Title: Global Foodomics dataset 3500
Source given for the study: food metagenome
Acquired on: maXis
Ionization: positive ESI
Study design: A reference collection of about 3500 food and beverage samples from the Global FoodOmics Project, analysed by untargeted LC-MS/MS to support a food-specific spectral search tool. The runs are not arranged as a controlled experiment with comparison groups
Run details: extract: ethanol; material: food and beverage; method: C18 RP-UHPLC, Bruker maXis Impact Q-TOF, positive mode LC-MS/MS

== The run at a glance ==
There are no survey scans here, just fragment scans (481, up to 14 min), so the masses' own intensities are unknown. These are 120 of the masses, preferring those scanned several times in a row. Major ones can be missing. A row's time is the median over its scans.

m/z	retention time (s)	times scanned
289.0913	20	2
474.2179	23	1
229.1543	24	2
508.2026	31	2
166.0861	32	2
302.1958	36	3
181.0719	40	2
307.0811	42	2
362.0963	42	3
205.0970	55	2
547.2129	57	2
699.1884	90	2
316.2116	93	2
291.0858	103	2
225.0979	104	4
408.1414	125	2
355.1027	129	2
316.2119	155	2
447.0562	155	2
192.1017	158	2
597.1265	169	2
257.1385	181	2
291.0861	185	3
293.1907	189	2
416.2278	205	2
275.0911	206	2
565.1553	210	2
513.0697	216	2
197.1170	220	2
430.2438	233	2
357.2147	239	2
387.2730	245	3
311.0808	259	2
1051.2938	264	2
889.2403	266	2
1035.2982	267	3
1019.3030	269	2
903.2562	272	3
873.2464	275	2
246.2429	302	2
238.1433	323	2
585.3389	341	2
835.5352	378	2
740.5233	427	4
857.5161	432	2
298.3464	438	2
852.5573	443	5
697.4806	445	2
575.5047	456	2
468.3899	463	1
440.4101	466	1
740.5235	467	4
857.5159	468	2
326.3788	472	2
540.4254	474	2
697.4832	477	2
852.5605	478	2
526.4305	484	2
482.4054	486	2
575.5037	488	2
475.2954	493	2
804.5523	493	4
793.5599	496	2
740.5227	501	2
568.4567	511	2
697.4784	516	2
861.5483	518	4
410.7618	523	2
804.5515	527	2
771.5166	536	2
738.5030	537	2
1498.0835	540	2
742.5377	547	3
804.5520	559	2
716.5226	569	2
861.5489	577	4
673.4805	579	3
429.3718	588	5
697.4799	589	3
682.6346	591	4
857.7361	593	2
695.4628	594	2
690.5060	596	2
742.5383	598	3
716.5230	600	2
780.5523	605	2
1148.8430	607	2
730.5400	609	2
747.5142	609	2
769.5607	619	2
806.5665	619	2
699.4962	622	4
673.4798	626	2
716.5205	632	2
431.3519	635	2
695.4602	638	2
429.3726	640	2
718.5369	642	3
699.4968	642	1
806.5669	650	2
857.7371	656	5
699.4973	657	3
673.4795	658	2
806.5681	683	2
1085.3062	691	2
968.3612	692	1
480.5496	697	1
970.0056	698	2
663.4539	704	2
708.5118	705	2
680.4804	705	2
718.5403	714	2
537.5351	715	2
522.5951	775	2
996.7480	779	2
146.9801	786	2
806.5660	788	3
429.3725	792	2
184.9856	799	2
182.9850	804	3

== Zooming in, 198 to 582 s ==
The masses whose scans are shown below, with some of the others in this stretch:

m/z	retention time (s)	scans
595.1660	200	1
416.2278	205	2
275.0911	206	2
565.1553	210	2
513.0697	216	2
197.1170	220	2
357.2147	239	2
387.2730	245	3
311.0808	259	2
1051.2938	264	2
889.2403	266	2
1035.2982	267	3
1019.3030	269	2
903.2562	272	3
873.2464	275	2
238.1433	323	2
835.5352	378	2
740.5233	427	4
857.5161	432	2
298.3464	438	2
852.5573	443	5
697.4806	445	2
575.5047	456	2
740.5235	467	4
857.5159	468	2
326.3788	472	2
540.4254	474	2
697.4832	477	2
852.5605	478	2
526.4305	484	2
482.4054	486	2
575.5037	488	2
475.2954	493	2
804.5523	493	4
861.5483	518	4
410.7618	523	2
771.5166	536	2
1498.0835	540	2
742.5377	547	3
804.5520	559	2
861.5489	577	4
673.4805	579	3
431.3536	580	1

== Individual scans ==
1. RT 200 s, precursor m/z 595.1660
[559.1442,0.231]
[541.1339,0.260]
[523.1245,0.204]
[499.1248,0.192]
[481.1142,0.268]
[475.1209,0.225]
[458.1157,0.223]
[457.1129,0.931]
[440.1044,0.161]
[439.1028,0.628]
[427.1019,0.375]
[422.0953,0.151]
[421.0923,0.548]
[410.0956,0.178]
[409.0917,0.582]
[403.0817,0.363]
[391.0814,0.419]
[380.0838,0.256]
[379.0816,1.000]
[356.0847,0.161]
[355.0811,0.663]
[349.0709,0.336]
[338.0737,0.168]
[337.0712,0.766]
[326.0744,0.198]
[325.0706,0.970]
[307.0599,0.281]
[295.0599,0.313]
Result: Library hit: Vicenin 2; C27H30O15; [M+H]+; OCC1OC(c2c(O)c(C3OC(CO)C(O)C(O)C3O)c(O)c3c(=O)cc(-c4ccc(O)cc4)oc23)C(O)C(O)C1O. Ambiguous: 5,7-dihydroxy-3-(4-hydroxyphenyl)-6,8-bis[3,4,5-trihydroxy-6-(hydroxymethyl)oxan-2-yl]chromen-4-one (O=c1c(-c2ccc(O)cc2)coc2c(C3OC(CO)C(O)C(O)C3O)c(O)c(C3OC(CO)C(O)C(O)C3O)c(O)c12) fits too.
Annotated peaks: 295.0599: C17H11O5+ | 307.0599: C18H11O5+ | 325.0706: C18H13O6+ | 337.0712: C19H13O6+ | 355.0811: C19H15O7+ | 427.1019: C22H19O9+ | 457.1129: C23H21O10+ | 481.1142: C25H21O10+ | 499.1248: C25H23O11+ | 523.1245: C27H23O11+ | 541.1339: C27H25O12+ (loss of 3 H2O) | 559.1442: C27H27O13+ (loss of 2 H2O)

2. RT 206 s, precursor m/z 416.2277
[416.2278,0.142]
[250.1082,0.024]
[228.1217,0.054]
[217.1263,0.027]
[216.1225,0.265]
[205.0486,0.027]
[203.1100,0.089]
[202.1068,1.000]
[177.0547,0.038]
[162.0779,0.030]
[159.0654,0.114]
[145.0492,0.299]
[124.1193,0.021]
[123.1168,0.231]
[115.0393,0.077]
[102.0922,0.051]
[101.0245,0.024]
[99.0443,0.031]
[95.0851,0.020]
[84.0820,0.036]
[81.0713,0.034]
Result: Ion C20H34NO8+, likely [M+H]+ of C20H33NO8; structure open.
Annotated peaks: 102.0922: C5H12NO+ | 115.0393: C5H7O3+ | 123.1168: C9H15+ | 145.0492: C6H9O4+ | 159.0654: C7H11O4+ | 202.1068: C9H16NO4+ | 216.1225: C10H18NO4+ | 416.2278: C20H34NO8+ (precursor)

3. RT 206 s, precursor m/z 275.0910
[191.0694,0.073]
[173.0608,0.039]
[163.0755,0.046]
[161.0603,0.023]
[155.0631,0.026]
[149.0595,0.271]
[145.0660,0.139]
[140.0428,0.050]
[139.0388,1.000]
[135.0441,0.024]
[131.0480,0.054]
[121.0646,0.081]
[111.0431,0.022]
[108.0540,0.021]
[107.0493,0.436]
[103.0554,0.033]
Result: C15H14O5, seen as [M+H]+. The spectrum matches Afzelechin, Oc1ccc(C2Oc3cc(O)cc(O)c3CC2O)cc1 (MSI level 2).
Annotated peaks: 107.0493: C7H7O+ hydroxybenzyl | 111.0431: C6H7O2+ | 121.0646: C8H9O+ | 135.0441: C8H7O2+ | 139.0388: C7H7O3+ | 149.0595: C9H9O2+ | 161.0603: C10H9O2+ | 163.0755: C10H11O2+ | 191.0694: C11H11O3+ (loss of C4H4O2)

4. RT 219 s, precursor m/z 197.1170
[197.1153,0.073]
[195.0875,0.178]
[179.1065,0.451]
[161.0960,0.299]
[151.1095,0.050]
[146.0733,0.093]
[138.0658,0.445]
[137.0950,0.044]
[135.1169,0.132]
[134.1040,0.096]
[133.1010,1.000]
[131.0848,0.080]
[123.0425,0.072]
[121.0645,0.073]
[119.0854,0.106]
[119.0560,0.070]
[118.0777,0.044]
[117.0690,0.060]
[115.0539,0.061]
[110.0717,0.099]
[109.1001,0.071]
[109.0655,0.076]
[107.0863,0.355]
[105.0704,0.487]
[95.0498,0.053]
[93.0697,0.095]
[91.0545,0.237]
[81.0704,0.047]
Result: Level 3: C11H16O3 | [M+H]+ | Loliolide or isomer | CC1(C)CC(O)CC2(C)OC(=O)C=C12.
Annotated peaks: 81.0704: C6H9+ | 91.0545: C7H7+ | 93.0697: C7H9+ | 95.0498: C6H7O+ | 105.0704: C8H9+ (loss of C3H8O3) | 107.0863: C8H11+ (loss of C3H6O3) | 109.0655: C7H9O+ (loss of C4H8O2) | 115.0539: C9H7+ | 117.0690: C9H9+ | 119.0854: C9H11+ (loss of C2H6O3) | 121.0645: C8H9O+ (loss of C3H8O2) | 131.0848: C10H11+ | 133.1010: C10H13+ (loss of CH2O2 + H2O) | 135.1169: C10H15+ (loss of CH2O3) | 161.0960: C11H13O+ (loss of 2 H2O) | 179.1065: C11H15O2+ (loss of H2O) | 197.1153: C11H17O3+ (precursor)

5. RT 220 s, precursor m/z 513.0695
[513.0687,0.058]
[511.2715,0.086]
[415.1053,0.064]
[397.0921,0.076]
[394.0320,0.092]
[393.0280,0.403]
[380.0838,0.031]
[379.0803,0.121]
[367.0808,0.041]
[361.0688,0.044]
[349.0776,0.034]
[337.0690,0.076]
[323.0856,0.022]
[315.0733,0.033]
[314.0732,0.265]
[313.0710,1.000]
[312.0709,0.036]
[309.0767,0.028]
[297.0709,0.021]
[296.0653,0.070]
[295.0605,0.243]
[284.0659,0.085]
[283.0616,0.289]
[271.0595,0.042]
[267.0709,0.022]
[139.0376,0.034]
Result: Ion C21H21O13S+, likely [M+H]+ of C21H20O13S; structure open.
Annotated peaks: 271.0595: C15H11O5+ | 295.0605: C17H11O5+ | 313.0710: C17H13O6+ | 337.0690: C19H13O6+ | 367.0808: C20H15O7+ | 393.0280: C17H13O9S+ | 513.0687: C21H21O13S+ (precursor)

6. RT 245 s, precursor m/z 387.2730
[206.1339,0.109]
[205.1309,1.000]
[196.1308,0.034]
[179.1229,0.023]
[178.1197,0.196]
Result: Composition C20H36N4NaO2+; not identified further.
Annotated peaks: 178.1197: C9H17NNaO+ | 205.1309: C10H18N2NaO+

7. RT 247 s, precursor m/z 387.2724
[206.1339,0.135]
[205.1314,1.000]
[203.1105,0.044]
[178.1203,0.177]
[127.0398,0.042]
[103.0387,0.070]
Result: Composition C20H36N4NaO2+; not identified further.
Annotated peaks: 178.1203: C9H17NNaO+ | 205.1314: C10H18N2NaO+

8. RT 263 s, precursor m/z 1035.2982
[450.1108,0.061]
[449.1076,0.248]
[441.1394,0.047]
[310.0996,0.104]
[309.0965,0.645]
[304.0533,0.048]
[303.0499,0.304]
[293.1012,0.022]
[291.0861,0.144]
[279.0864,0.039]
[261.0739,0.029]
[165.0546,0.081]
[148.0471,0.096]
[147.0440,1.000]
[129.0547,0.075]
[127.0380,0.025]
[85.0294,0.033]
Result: Composition C47H55O26+; not identified further.
Annotated peaks: 129.0547: C6H9O3+ | 147.0440: C9H7O2+ | 165.0546: C9H9O3+ | 291.0861: C15H15O6+ | 303.0499: C15H11O7+ | 309.0965: C15H17O7+ | 441.1394: C20H25O11+ | 449.1076: C21H21O11+

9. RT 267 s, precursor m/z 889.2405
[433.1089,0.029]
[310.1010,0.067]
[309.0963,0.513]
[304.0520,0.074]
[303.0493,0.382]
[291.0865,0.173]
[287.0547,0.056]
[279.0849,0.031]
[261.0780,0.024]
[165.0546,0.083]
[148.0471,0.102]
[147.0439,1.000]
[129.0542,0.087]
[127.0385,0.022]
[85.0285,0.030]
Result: [M+H]+, C41H44O22, CC1OC(OCC2OC(Oc3c(-c4ccc(O)c(O)c4)oc4cc(O)cc(O)c4c3=O)C(OC(=O)C=Cc3ccc(O)cc3)C(OC3OCC(O)C(O)C3O)C2O)C(O)C(O)C1O, camelliquercetiside C [level 2] A positional isomer or stereoisomer could give the same spectrum.
Annotated peaks: 127.0385: C6H7O3+ | 129.0542: C6H9O3+ | 147.0439: C9H7O2+ | 165.0546: C9H9O3+ | 279.0849: C14H15O6+ | 287.0547: C15H11O6+ | 291.0865: C15H15O6+ | 303.0493: C15H11O7+ | 309.0963: C15H17O7+

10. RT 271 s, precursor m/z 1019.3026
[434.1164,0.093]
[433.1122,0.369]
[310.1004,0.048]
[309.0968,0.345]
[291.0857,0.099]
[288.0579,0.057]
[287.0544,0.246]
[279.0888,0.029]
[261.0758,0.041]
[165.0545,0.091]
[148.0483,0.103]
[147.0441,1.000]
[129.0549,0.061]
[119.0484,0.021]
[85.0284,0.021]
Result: Composition C47H55O25+; not identified further. Class: Flavonoids.
Annotated peaks: 129.0549: C6H9O3+ | 147.0441: C9H7O2+ | 165.0545: C9H9O3+ | 261.0758: C14H13O5+ | 287.0544: C15H11O6+ | 291.0857: C15H15O6+ | 309.0968: C15H17O7+ | 433.1122: C21H21O10+

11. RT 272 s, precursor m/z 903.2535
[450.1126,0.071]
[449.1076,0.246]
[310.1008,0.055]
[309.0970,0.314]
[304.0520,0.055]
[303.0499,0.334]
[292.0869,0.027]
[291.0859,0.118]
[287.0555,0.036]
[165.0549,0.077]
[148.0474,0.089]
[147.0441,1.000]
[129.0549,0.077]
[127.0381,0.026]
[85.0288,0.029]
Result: Composition C42H47O22+; not identified further.
Annotated peaks: 129.0549: C6H9O3+ | 147.0441: C9H7O2+ | 165.0549: C9H9O3+ | 291.0859: C15H15O6+ | 303.0499: C15H11O7+ | 309.0970: C15H17O7+ | 449.1076: C21H21O11+

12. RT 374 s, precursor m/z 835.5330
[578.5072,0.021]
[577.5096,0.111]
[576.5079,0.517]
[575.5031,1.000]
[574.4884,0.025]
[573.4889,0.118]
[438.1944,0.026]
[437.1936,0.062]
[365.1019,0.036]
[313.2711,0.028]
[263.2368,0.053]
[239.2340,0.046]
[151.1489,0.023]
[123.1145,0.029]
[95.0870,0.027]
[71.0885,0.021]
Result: Tentatively the lipid PI 34:2 (C43H79O13P, [M+H]+).
Annotated peaks: 263.2368: C18H31O+ | 573.4889: C37H65O4+ | 575.5031: C37H67O4+

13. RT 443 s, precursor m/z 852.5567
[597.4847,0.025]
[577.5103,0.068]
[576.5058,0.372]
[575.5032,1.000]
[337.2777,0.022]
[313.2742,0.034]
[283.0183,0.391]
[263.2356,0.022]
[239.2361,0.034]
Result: Ion formula probably C43H83NO13P+.
Annotated peaks: 575.5032: C37H67O4+

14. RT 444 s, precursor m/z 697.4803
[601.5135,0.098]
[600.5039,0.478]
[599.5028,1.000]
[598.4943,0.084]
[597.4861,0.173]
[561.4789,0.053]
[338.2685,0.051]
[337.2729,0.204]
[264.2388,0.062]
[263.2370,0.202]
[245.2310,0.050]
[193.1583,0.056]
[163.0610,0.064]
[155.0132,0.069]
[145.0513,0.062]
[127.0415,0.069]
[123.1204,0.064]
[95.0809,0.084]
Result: Tentatively the lipid PA 36:4 (C39H69O8P, [M+H]+).
Annotated peaks: 163.0610: C6H11O5+ | 193.1583: C13H21O+ | 263.2370: C18H31O+ | 337.2729: C21H37O3+ | 597.4861: C39H65O4+ | 599.5028: C39H67O4+ (loss of H3PO4)

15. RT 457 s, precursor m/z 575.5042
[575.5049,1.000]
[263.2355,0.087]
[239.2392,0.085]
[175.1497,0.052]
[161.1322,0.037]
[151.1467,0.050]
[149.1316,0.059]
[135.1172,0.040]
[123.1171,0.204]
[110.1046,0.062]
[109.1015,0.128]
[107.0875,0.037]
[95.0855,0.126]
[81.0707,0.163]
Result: Ion formula probably C37H67O4+.
Annotated peaks: 81.0707: C6H9+ | 95.0855: C7H11+ | 109.1015: C8H13+ | 123.1171: C9H15+ | 135.1172: C10H15+ | 149.1316: C11H17+ | 161.1322: C12H17+ | 575.5049: C37H67O4+ (precursor)

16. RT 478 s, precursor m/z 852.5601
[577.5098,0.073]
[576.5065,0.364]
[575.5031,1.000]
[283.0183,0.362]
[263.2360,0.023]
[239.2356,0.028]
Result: Ion formula probably C43H83NO13P+.
Annotated peaks: 575.5031: C37H67O4+

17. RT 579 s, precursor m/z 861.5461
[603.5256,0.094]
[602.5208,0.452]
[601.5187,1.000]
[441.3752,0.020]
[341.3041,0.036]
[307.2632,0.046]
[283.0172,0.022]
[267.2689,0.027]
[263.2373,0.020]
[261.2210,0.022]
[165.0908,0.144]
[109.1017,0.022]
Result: Ion C45H82O13P+, likely [M+H]+ of C45H81O13P; structure open.
Annotated peaks: 165.0908: C10H13O2+ | 307.2632: C20H35O2+ | 601.5187: C39H69O4+

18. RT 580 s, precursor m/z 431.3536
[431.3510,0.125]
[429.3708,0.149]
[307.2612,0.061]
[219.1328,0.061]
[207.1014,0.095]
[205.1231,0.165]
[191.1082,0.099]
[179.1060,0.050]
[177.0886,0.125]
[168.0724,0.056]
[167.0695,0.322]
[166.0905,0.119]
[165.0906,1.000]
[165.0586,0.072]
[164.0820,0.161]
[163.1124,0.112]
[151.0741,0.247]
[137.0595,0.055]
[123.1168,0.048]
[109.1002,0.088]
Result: Candidate ion formulas, none certain: C28H47O3+ 0.21. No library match.

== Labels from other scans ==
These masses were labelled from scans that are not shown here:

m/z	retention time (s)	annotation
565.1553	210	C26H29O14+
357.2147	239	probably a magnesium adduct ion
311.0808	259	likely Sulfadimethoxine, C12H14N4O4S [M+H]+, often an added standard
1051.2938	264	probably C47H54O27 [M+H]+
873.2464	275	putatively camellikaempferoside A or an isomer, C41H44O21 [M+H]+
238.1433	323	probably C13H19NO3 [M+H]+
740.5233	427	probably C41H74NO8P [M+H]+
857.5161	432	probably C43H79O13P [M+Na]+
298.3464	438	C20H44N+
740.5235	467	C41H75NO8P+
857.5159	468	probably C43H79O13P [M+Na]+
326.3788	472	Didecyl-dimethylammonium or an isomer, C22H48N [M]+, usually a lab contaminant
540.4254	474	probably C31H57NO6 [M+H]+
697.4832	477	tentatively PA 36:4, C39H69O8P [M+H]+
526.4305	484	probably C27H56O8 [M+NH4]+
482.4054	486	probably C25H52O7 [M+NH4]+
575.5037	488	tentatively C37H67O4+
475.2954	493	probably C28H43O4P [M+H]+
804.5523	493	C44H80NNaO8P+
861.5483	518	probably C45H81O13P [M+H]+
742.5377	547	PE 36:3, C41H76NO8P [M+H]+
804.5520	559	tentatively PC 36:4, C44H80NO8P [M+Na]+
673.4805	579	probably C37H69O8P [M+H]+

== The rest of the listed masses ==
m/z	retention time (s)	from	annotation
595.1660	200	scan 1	putatively Vicenin 2 or an isomer, C27H30O15 [M+H]+
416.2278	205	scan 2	probably C20H33NO8 [M+H]+
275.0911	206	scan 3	putatively Afzelechin, C15H14O5 [M+H]+
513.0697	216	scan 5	probably C21H20O13S [M+H]+
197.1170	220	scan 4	tentatively Loliolide or an isomer, C11H16O3 [M+H]+
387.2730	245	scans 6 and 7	C20H36N4NaO2+
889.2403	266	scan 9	putatively camelliquercetiside C or an isomer, C41H44O22 [M+H]+
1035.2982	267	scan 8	C47H55O26+
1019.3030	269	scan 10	C47H55O25+
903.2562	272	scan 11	C42H47O22+
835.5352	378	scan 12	tentatively PI 34:2, C43H79O13P [M+H]+
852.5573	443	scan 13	tentatively C43H83NO13P+
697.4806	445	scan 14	tentatively PA 36:4, C39H69O8P [M+H]+
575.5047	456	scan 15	tentatively C37H67O4+
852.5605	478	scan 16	tentatively C43H83NO13P+
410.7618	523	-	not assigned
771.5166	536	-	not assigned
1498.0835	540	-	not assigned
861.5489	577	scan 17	probably C45H81O13P [M+H]+
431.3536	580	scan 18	not assigned